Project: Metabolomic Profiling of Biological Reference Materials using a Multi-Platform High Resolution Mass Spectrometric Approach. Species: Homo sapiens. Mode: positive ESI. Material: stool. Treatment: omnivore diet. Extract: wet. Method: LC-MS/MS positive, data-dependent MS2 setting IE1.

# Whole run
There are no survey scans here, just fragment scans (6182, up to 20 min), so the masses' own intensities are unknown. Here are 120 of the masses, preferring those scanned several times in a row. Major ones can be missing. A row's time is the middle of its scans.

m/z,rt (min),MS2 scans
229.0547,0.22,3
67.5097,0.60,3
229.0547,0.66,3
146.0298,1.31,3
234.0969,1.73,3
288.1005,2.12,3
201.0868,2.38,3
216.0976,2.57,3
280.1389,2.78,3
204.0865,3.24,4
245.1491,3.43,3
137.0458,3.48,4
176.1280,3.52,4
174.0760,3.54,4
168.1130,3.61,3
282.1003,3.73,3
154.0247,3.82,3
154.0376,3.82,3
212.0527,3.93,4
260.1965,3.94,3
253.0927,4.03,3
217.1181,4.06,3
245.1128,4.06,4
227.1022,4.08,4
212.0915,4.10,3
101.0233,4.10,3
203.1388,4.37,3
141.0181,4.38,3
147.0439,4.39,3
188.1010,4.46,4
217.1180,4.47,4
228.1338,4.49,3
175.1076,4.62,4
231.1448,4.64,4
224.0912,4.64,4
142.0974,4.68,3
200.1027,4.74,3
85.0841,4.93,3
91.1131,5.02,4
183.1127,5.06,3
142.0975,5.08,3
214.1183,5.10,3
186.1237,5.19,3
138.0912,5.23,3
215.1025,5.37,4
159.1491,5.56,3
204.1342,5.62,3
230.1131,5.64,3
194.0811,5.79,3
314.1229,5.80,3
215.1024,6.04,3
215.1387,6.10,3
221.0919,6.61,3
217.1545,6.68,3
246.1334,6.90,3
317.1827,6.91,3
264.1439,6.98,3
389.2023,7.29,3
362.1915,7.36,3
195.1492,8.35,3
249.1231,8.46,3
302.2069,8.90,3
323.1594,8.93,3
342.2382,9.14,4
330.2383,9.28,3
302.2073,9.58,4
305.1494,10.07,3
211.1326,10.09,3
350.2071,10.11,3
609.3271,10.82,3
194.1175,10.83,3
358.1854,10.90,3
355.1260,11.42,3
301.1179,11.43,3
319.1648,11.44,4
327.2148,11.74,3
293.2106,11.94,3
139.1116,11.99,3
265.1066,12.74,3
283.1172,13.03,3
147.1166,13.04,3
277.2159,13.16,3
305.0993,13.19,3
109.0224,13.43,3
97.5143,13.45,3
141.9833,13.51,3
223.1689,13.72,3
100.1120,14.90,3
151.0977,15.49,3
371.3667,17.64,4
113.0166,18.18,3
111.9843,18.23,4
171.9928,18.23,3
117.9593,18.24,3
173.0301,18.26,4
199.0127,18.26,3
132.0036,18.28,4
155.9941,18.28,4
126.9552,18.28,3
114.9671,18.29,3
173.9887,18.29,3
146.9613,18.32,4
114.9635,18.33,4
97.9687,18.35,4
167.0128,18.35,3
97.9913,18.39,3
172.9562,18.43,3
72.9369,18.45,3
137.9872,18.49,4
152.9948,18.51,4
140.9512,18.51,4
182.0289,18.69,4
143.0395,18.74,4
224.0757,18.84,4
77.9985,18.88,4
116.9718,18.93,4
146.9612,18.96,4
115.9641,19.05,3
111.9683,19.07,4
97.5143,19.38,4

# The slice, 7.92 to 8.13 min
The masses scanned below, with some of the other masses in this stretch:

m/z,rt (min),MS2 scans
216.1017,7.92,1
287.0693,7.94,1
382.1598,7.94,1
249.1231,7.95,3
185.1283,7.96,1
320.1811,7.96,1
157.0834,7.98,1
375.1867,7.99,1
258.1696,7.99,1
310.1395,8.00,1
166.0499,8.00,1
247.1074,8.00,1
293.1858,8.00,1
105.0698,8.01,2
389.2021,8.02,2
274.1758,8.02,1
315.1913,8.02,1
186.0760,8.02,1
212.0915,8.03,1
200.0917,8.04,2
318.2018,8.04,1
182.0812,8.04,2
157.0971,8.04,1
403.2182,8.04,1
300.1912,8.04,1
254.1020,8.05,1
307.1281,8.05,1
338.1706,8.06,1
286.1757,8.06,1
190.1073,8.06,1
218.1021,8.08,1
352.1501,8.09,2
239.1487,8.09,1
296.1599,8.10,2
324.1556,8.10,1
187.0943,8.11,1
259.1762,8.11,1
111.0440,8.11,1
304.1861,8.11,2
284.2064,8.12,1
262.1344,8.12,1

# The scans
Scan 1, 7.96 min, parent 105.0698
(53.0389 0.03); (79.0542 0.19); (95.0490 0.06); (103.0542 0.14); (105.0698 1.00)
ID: Composition C8H9+; not identified further. Estimated probability 1.00.
Peak formulas, by exact mass: 53.0389 = C4H5+ | 79.0542 = C6H7+ | 105.0698 = C8H9+ precursor

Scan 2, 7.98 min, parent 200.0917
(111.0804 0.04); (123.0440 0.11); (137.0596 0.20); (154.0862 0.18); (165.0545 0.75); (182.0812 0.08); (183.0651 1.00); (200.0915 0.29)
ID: Composition C9H14NO4+; not identified further. Estimated probability 0.99.
Peak formulas, by exact mass: 111.0804 = C7H11O+ | 123.0440 = C7H7O2+ | 137.0596 = C8H9O2+ | 154.0862 = C8H12NO2+ | 165.0545 = C9H9O3+ | 182.0812 = C9H12NO3+ | 183.0651 = C9H11O4+ | 200.0915 = C9H14NO4+ precursor

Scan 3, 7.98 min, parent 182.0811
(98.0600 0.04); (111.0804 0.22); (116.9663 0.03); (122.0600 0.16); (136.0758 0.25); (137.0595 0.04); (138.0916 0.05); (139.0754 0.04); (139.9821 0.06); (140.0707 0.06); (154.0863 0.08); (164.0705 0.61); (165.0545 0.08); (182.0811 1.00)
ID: Composition C9H12NO3+; not identified further. May be an in-source fragment. Estimated probability 1.00.
Peak formulas, by exact mass: 98.0600 = C5H8NO+ | 111.0804 = C7H11O+ | 122.0600 = C7H8NO+ | 136.0758 = C8H10NO+ | 137.0595 = C8H9O2+ | 138.0916 = C8H12NO+ | 139.0754 = C8H11O2+ | 140.0707 = C7H10NO2+ | 154.0863 = C8H12NO2+ | 164.0705 = C9H10NO2+ | 165.0545 = C9H9O3+ | 182.0811 = C9H12NO3+ precursor

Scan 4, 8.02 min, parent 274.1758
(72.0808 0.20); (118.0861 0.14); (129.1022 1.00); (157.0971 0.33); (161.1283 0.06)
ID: Ion C12H24N3O4+, likely [M+H]+ of C12H23N3O4; structure open. Estimated probability 0.99.
Ranked candidates for C12H23N3O4 [M+H]+: Gly-Val-Val, CC(C)C(NC(=O)C(NC(=O)CN)C(C)C)C(=O)O, p=0.45 | Val-Gly-Val, CC(C)C(N)C(=O)NCC(=O)NC(C(=O)O)C(C)C, p=0.05 | other, p=0.50
Peak formulas, by exact mass: 72.0808 = C4H10N+ | 118.0861 = C5H12NO2+ | 129.1022 = C6H13N2O+ | 157.0971 = C7H13N2O2+ | 161.1283 = C7H17N2O2+

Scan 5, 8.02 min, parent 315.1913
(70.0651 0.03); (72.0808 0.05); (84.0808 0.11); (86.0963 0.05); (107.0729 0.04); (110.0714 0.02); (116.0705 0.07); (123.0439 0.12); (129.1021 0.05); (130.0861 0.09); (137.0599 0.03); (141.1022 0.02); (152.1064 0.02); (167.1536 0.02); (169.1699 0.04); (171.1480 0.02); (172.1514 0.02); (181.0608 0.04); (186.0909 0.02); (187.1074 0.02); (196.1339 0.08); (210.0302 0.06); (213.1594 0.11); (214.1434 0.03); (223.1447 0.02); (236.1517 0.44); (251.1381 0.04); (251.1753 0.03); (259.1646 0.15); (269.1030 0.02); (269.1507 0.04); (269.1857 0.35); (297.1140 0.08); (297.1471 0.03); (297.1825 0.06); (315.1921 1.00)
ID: Ion formula probably C15H27N2O5+. Estimated probability 0.61.
Peak formulas, by exact mass: 70.0651 = C4H8N+ | 72.0808 = C4H10N+ | 84.0808 = C5H10N+ | 86.0963 = C5H12N+ | 116.0705 = C5H10NO2+ | 123.0439 = C7H7O2+ | 129.1021 = C6H13N2O+ | 130.0861 = C6H12NO2+ | 137.0599 = C8H9O2+ | 141.1022 = C7H13N2O+ | 152.1064 = C9H14NO+ | 167.1536 = C10H19N2+ | 169.1699 = C10H21N2+ | 186.0909 = C12H12NO+ | 187.1074 = C8H15N2O3+ | 196.1339 = C11H18NO2+ | 213.1594 = C11H21N2O2+ | 214.1434 = C11H20NO3+ | 223.1447 = C12H19N2O2+ | 236.1517 = C13H20N2O2+• | 251.1381 = C13H19N2O3+ | 251.1753 = C14H23N2O2+ | 259.1646 = C12H23N2O4+ | 269.1857 = C14H25N2O3+ | 315.1921 = C15H27N2O5+ precursor

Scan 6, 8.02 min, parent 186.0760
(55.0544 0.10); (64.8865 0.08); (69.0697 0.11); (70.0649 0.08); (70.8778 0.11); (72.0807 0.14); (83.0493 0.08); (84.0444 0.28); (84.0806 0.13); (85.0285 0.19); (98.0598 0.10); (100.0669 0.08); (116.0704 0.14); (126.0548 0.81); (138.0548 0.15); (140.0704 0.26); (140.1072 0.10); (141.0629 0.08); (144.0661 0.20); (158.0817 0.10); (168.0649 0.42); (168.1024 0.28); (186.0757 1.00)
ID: Composition C8H12NO4+; not identified further. Estimated probability 0.99.
Ranked candidates for C8H13NO5 [M+H-H2O]+: N2-Acetyl-aminoadipate, CC(=O)NC(CCCC(=O)O)C(=O)O, p=0.16 | 2-(diacetylamino)-3-hydroxybutanoic acid, CC(=O)N(C(C)=O)C(C(=O)O)C(C)O, p=0.04 | other, p=0.80
Peak formulas, by exact mass: 55.0544 = C4H7+ | 69.0697 = C5H9+ | 70.0649 = C4H8N+ | 72.0807 = C4H10N+ | 83.0493 = C5H7O+ | 84.0444 = C4H6NO+ | 84.0806 = C5H10N+ | 85.0285 = C4H5O2+ | 98.0598 = C5H8NO+ | 116.0704 = C5H10NO2+ | 126.0548 = C6H8NO2+ | 138.0548 = C7H8NO2+ | 140.0704 = C7H10NO2+ | 144.0661 = C6H10NO3+ | 158.0817 = C7H12NO3+ | 168.0649 = C8H10NO3+ | 186.0757 = C8H12NO4+ precursor

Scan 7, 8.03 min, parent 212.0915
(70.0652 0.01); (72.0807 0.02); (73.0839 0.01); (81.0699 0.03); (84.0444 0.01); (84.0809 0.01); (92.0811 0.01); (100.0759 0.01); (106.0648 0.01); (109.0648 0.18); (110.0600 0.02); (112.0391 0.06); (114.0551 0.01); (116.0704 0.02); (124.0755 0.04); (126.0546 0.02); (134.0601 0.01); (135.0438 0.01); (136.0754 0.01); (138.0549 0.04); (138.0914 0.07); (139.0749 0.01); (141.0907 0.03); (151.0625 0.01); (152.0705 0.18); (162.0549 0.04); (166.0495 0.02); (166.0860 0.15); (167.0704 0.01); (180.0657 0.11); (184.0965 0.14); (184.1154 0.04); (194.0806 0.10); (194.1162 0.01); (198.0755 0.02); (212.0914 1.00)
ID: Composition C10H14NO4+; not identified further. Estimated probability 0.99.
Peak formulas, by exact mass: 70.0652 = C4H8N+ | 72.0807 = C4H10N+ | 81.0699 = C6H9+ | 84.0444 = C4H6NO+ | 84.0809 = C5H10N+ | 100.0759 = C5H10NO+ | 106.0648 = C7H8N+ | 109.0648 = C7H9O+ | 110.0600 = C6H8NO+ | 112.0391 = C5H6NO2+ | 114.0551 = C5H8NO2+ | 116.0704 = C5H10NO2+ | 124.0755 = C7H10NO+ | 126.0546 = C6H8NO2+ | 134.0601 = C8H8NO+ | 135.0438 = C8H7O2+ | 136.0754 = C8H10NO+ | 138.0549 = C7H8NO2+ | 138.0914 = C8H12NO+ | 139.0749 = C8H11O2+ | 141.0907 = C8H13O2+ | 152.0705 = C8H10NO2+ | 162.0549 = C9H8NO2+ | 166.0495 = C8H8NO3+ | 166.0860 = C9H12NO2+ | 167.0704 = C9H11O3+ | 180.0657 = C9H10NO3+ | 184.0965 = C9H14NO3+ | 194.0806 = C10H12NO3+ | 198.0755 = C9H12NO4+ | 212.0914 = C10H14NO4+ precursor

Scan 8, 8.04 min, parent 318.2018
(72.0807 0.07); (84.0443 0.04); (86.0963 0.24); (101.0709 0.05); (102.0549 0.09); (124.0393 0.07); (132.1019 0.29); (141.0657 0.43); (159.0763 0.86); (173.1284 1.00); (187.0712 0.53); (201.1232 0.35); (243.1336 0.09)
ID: Ion C14H28N3O5+, likely [M+H]+ of C14H27N3O5; structure open. Estimated probability 0.95.
Peak formulas, by exact mass: 72.0807 = C4H10N+ | 84.0443 = C4H6NO+ | 86.0963 = C5H12N+ | 101.0709 = C4H9N2O+ | 102.0549 = C4H8NO2+ | 124.0393 = C6H6NO2+ | 132.1019 = C6H14NO2+ | 141.0657 = C6H9N2O2+ | 159.0763 = C6H11N2O3+ | 173.1284 = C8H17N2O2+ | 187.0712 = C7H11N2O4+ | 201.1232 = C9H17N2O3+ | 243.1336 = C11H19N2O4+

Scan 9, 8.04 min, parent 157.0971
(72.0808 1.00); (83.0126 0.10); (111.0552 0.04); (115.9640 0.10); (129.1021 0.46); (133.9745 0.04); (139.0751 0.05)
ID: Composition C7H13N2O2+; not identified further. Estimated probability 1.00.
Peak formulas, by exact mass: 72.0808 = C4H10N+ | 83.0126 = C4H3O2+ | 111.0552 = C5H7N2O+ | 129.1021 = C6H13N2O+

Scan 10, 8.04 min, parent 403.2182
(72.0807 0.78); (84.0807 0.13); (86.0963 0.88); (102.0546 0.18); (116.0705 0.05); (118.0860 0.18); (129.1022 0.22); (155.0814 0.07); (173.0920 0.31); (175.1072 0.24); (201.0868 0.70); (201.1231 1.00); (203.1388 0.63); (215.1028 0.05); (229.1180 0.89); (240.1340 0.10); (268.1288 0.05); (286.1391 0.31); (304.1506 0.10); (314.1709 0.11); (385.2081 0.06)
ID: Ion C17H31N4O7+, likely [M+H]+ of C17H30N4O7; structure open. Estimated probability 0.99.
Peak formulas, by exact mass: 72.0807 = C4H10N+ | 84.0807 = C5H10N+ | 86.0963 = C5H12N+ | 102.0546 = C4H8NO2+ | 116.0705 = C5H10NO2+ | 118.0860 = C5H12NO2+ | 129.1022 = C6H13N2O+ | 155.0814 = C7H11N2O2+ | 173.0920 = C7H13N2O3+ | 175.1072 = C7H15N2O3+ | 201.0868 = C8H13N2O4+ | 201.1231 = C9H17N2O3+ | 203.1388 = C9H19N2O3+ | 215.1028 = C9H15N2O4+ | 229.1180 = C10H17N2O4+ | 240.1340 = C11H18N3O3+ | 268.1288 = C12H18N3O4+ | 286.1391 = C12H20N3O5+ | 304.1506 = C12H22N3O6+ | 314.1709 = C14H24N3O5+ | 385.2081 = C17H29N4O6+

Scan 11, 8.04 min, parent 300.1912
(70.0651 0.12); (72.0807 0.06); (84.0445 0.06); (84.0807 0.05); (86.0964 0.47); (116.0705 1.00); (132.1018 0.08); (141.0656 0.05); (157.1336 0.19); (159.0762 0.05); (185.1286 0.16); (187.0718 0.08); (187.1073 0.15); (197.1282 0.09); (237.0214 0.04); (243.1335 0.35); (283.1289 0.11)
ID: Ion C14H26N3O4+, likely [M+H]+ of C14H25N3O4; structure open. Estimated probability 0.92. Class: Carboxylic acids and derivatives.
Ranked candidates for C14H25N3O4 [M+H]+: Ala-Ile-Pro, CCC(C)C(NC(=O)C(C)N)C(=O)N1CCCC1C(=O)O, p=0.11 | Ala-Leu-Pro, CC(C)CC(NC(=O)C(C)N)C(=O)N1CCCC1C(=O)O, p=0.09 | other, p=0.80
Peak formulas, by exact mass: 70.0651 = C4H8N+ | 72.0807 = C4H10N+ | 84.0445 = C4H6NO+ | 84.0807 = C5H10N+ | 86.0964 = C5H12N+ | 116.0705 = C5H10NO2+ | 132.1018 = C6H14NO2+ | 141.0656 = C6H9N2O2+ | 157.1336 = C8H17N2O+ | 159.0762 = C6H11N2O3+ | 185.1286 = C9H17N2O2+ | 187.0718 = C7H11N2O4+ | 187.1073 = C8H15N2O3+ | 197.1282 = C10H17N2O2+ | 243.1335 = C11H19N2O4+

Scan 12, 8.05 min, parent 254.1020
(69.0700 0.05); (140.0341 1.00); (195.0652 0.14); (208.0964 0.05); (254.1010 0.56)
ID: Ion C12H16NO5+, likely [M+H]+ of C12H15NO5; structure open. Estimated probability 0.90.
Peak formulas, by exact mass: 69.0700 = C5H9+ | 140.0341 = C6H6NO3+ | 195.0652 = C10H11O4+ | 208.0964 = C11H14NO3+ | 254.1010 = C12H16NO5+ precursor

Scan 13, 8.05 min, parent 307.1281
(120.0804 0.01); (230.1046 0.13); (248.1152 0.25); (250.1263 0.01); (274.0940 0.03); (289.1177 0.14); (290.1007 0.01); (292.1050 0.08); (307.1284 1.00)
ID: Ion formula probably C15H19N2O5+. Estimated probability 0.82.
Peak formulas, by exact mass: 120.0804 = C8H10N+ | 230.1046 = C13H14N2O2+• | 248.1152 = C13H16N2O3+• | 274.0940 = C14H14N2O4+• | 289.1177 = C15H17N2O4+ | 292.1050 = C14H16N2O5+• | 307.1284 = C15H19N2O5+ precursor

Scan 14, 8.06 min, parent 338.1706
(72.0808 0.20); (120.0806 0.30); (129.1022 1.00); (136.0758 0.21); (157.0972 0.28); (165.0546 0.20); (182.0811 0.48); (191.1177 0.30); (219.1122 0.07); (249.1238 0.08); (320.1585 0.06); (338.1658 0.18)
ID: Ion C16H24N3O5+, likely [M+H]+ of C16H23N3O5; structure open. Estimated probability 0.98.
Ranked candidates for C16H23N3O5 [M+H]+: Gly-Val-Tyr, CC(C)C(NC(=O)CN)C(=O)NC(Cc1ccc(O)cc1)C(=O)O, p=0.19 | Val-Gly-Tyr, CC(C)C(N)C(=O)NCC(=O)NC(Cc1ccc(O)cc1)C(=O)O, p=0.04 | other, p=0.77
Peak formulas, by exact mass: 72.0808 = C4H10N+ | 120.0806 = C8H10N+ | 129.1022 = C6H13N2O+ | 136.0758 = C8H10NO+ | 157.0972 = C7H13N2O2+ | 165.0546 = C9H9O3+ | 182.0811 = C9H12NO3+ | 191.1177 = C11H15N2O+ | 219.1122 = C12H15N2O2+ | 249.1238 = C13H17N2O3+

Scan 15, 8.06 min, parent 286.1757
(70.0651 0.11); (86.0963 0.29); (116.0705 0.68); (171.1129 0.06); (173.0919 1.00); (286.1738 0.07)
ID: Ion C13H24N3O4+, likely [M+H]+ of C13H23N3O4; structure open. Estimated probability 0.95. Class: Carboxylic acids and derivatives.
Peak formulas, by exact mass: 70.0651 = C4H8N+ | 86.0963 = C5H12N+ | 116.0705 = C5H10NO2+ | 171.1129 = C8H15N2O2+ | 173.0919 = C7H13N2O3+ | 286.1738 = C13H24N3O4+ precursor

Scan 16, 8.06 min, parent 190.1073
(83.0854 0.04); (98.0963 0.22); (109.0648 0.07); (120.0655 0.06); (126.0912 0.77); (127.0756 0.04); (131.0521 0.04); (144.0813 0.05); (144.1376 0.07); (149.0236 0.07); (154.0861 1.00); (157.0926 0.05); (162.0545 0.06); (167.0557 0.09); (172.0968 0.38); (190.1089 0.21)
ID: Composition C8H16NO4+; not identified further. Estimated probability 1.00. Class: Carboxylic acids and derivatives.
Peak formulas, by exact mass: 83.0854 = C6H11+ | 98.0963 = C6H12N+ | 109.0648 = C7H9O+ | 120.0655 = C4H10NO3+ | 126.0912 = C7H12NO+ | 127.0756 = C7H11O2+ | 154.0861 = C8H12NO2+ | 172.0968 = C8H14NO3+ | 190.1089 = C8H16NO4+ precursor

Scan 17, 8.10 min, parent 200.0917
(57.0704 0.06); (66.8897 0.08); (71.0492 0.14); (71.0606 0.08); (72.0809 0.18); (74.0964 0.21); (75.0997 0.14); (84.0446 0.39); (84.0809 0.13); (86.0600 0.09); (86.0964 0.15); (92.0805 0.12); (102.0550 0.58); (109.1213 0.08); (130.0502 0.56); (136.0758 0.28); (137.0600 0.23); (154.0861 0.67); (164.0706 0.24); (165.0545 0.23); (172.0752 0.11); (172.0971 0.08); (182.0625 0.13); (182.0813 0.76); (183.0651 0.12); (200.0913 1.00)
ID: Composition C9H14NO4+; not identified further. Estimated probability 0.99.
Ranked candidates: C#CC(C)OC(=O)CCC(N)C(=O)O as [M+H]+ (in silico), p=0.05 | CC#CCOC(=O)CCC(N)C(=O)O as [M+H]+ (in silico), p=0.04 | 2-(butanoylamino)pentanedioic acid, CCCC(=O)NC(CCC(=O)O)C(=O)O as [M+H-H2O]+, p=0.03 | other, p=0.88
Peak formulas, by exact mass: 57.0704 = C4H9+ | 71.0492 = C4H7O+ | 72.0809 = C4H10N+ | 84.0446 = C4H6NO+ | 84.0809 = C5H10N+ | 86.0600 = C4H8NO+ | 86.0964 = C5H12N+ | 102.0550 = C4H8NO2+ | 130.0502 = C5H8NO3+ | 136.0758 = C8H10NO+ | 137.0600 = C8H9O2+ | 154.0861 = C8H12NO2+ | 164.0706 = C9H10NO2+ | 165.0545 = C9H9O3+ | 172.0971 = C8H14NO3+ | 182.0813 = C9H12NO3+ | 183.0651 = C9H11O4+ | 200.0913 = C9H14NO4+ precursor

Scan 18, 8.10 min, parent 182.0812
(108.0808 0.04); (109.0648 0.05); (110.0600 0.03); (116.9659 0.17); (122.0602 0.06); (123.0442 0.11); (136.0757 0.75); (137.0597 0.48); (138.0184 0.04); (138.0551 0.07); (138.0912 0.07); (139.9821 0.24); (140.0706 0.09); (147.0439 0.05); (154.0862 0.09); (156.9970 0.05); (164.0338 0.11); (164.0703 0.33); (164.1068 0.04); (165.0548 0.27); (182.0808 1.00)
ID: Composition C9H12NO3+; not identified further. Estimated probability 1.00. Class: Carboxylic acids and derivatives. May be an in-source fragment.
Peak formulas, by exact mass: 108.0808 = C7H10N+ | 109.0648 = C7H9O+ | 110.0600 = C6H8NO+ | 122.0602 = C7H8NO+ | 123.0442 = C7H7O2+ | 136.0757 = C8H10NO+ | 137.0597 = C8H9O2+ | 138.0184 = C6H4NO3+ | 138.0551 = C7H8NO2+ | 138.0912 = C8H12NO+ | 140.0706 = C7H10NO2+ | 147.0439 = C9H7O2+ | 154.0862 = C8H12NO2+ | 164.0703 = C9H10NO2+ | 165.0548 = C9H9O3+ | 182.0808 = C9H12NO3+ precursor

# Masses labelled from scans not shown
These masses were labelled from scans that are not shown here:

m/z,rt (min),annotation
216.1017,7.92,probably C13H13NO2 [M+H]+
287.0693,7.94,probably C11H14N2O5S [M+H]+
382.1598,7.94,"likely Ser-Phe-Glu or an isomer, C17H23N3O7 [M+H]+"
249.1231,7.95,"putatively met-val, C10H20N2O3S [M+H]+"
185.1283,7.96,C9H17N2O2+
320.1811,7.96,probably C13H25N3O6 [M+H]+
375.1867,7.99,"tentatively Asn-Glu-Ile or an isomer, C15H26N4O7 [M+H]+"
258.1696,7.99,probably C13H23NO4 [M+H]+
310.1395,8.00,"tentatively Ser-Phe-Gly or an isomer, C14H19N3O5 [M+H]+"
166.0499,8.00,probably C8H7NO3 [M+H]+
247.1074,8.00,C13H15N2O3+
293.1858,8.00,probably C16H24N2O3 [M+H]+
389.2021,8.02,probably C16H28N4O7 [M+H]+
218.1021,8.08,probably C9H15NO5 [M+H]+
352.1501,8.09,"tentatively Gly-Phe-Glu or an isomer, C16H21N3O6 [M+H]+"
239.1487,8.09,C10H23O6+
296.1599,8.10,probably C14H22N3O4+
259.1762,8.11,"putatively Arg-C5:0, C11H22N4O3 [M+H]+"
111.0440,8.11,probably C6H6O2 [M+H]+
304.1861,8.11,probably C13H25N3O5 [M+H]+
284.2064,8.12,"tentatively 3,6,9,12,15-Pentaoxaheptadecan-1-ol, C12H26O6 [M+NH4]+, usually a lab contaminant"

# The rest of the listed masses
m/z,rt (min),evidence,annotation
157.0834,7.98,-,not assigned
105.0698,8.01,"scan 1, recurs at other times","C8H9+ (perhaps background, or a peak's tail)"
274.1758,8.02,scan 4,probably C12H23N3O4 [M+H]+
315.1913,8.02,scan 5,tentatively C15H27N2O5+
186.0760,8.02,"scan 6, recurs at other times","C8H12NO4+ (perhaps background, or a peak's tail)"
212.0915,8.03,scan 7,C10H14NO4+
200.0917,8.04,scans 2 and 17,C9H14NO4+
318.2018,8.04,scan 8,probably C14H27N3O5 [M+H]+
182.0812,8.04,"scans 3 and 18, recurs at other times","C9H12NO3+ (perhaps background, or a peak's tail)"
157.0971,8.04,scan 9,C7H13N2O2+
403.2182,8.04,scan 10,probably C17H30N4O7 [M+H]+
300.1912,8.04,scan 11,probably C14H25N3O4 [M+H]+
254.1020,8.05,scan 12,probably C12H15NO5 [M+H]+
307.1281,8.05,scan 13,tentatively C15H19N2O5+
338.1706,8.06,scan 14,probably C16H23N3O5 [M+H]+
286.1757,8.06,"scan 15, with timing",probably [M+H-H2O]+ of the molecule that gives 304.1861 (C13H25N3O5)
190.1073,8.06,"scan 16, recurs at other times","C8H16NO4+ (perhaps background, or a peak's tail)"
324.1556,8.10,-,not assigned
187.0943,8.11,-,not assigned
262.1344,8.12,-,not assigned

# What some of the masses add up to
- At 8.11 min, 2 masses probably come from one molecule, C13H25N3O5: 304.1861 [M+H]+ and 286.1757 [M+H-H2O]+.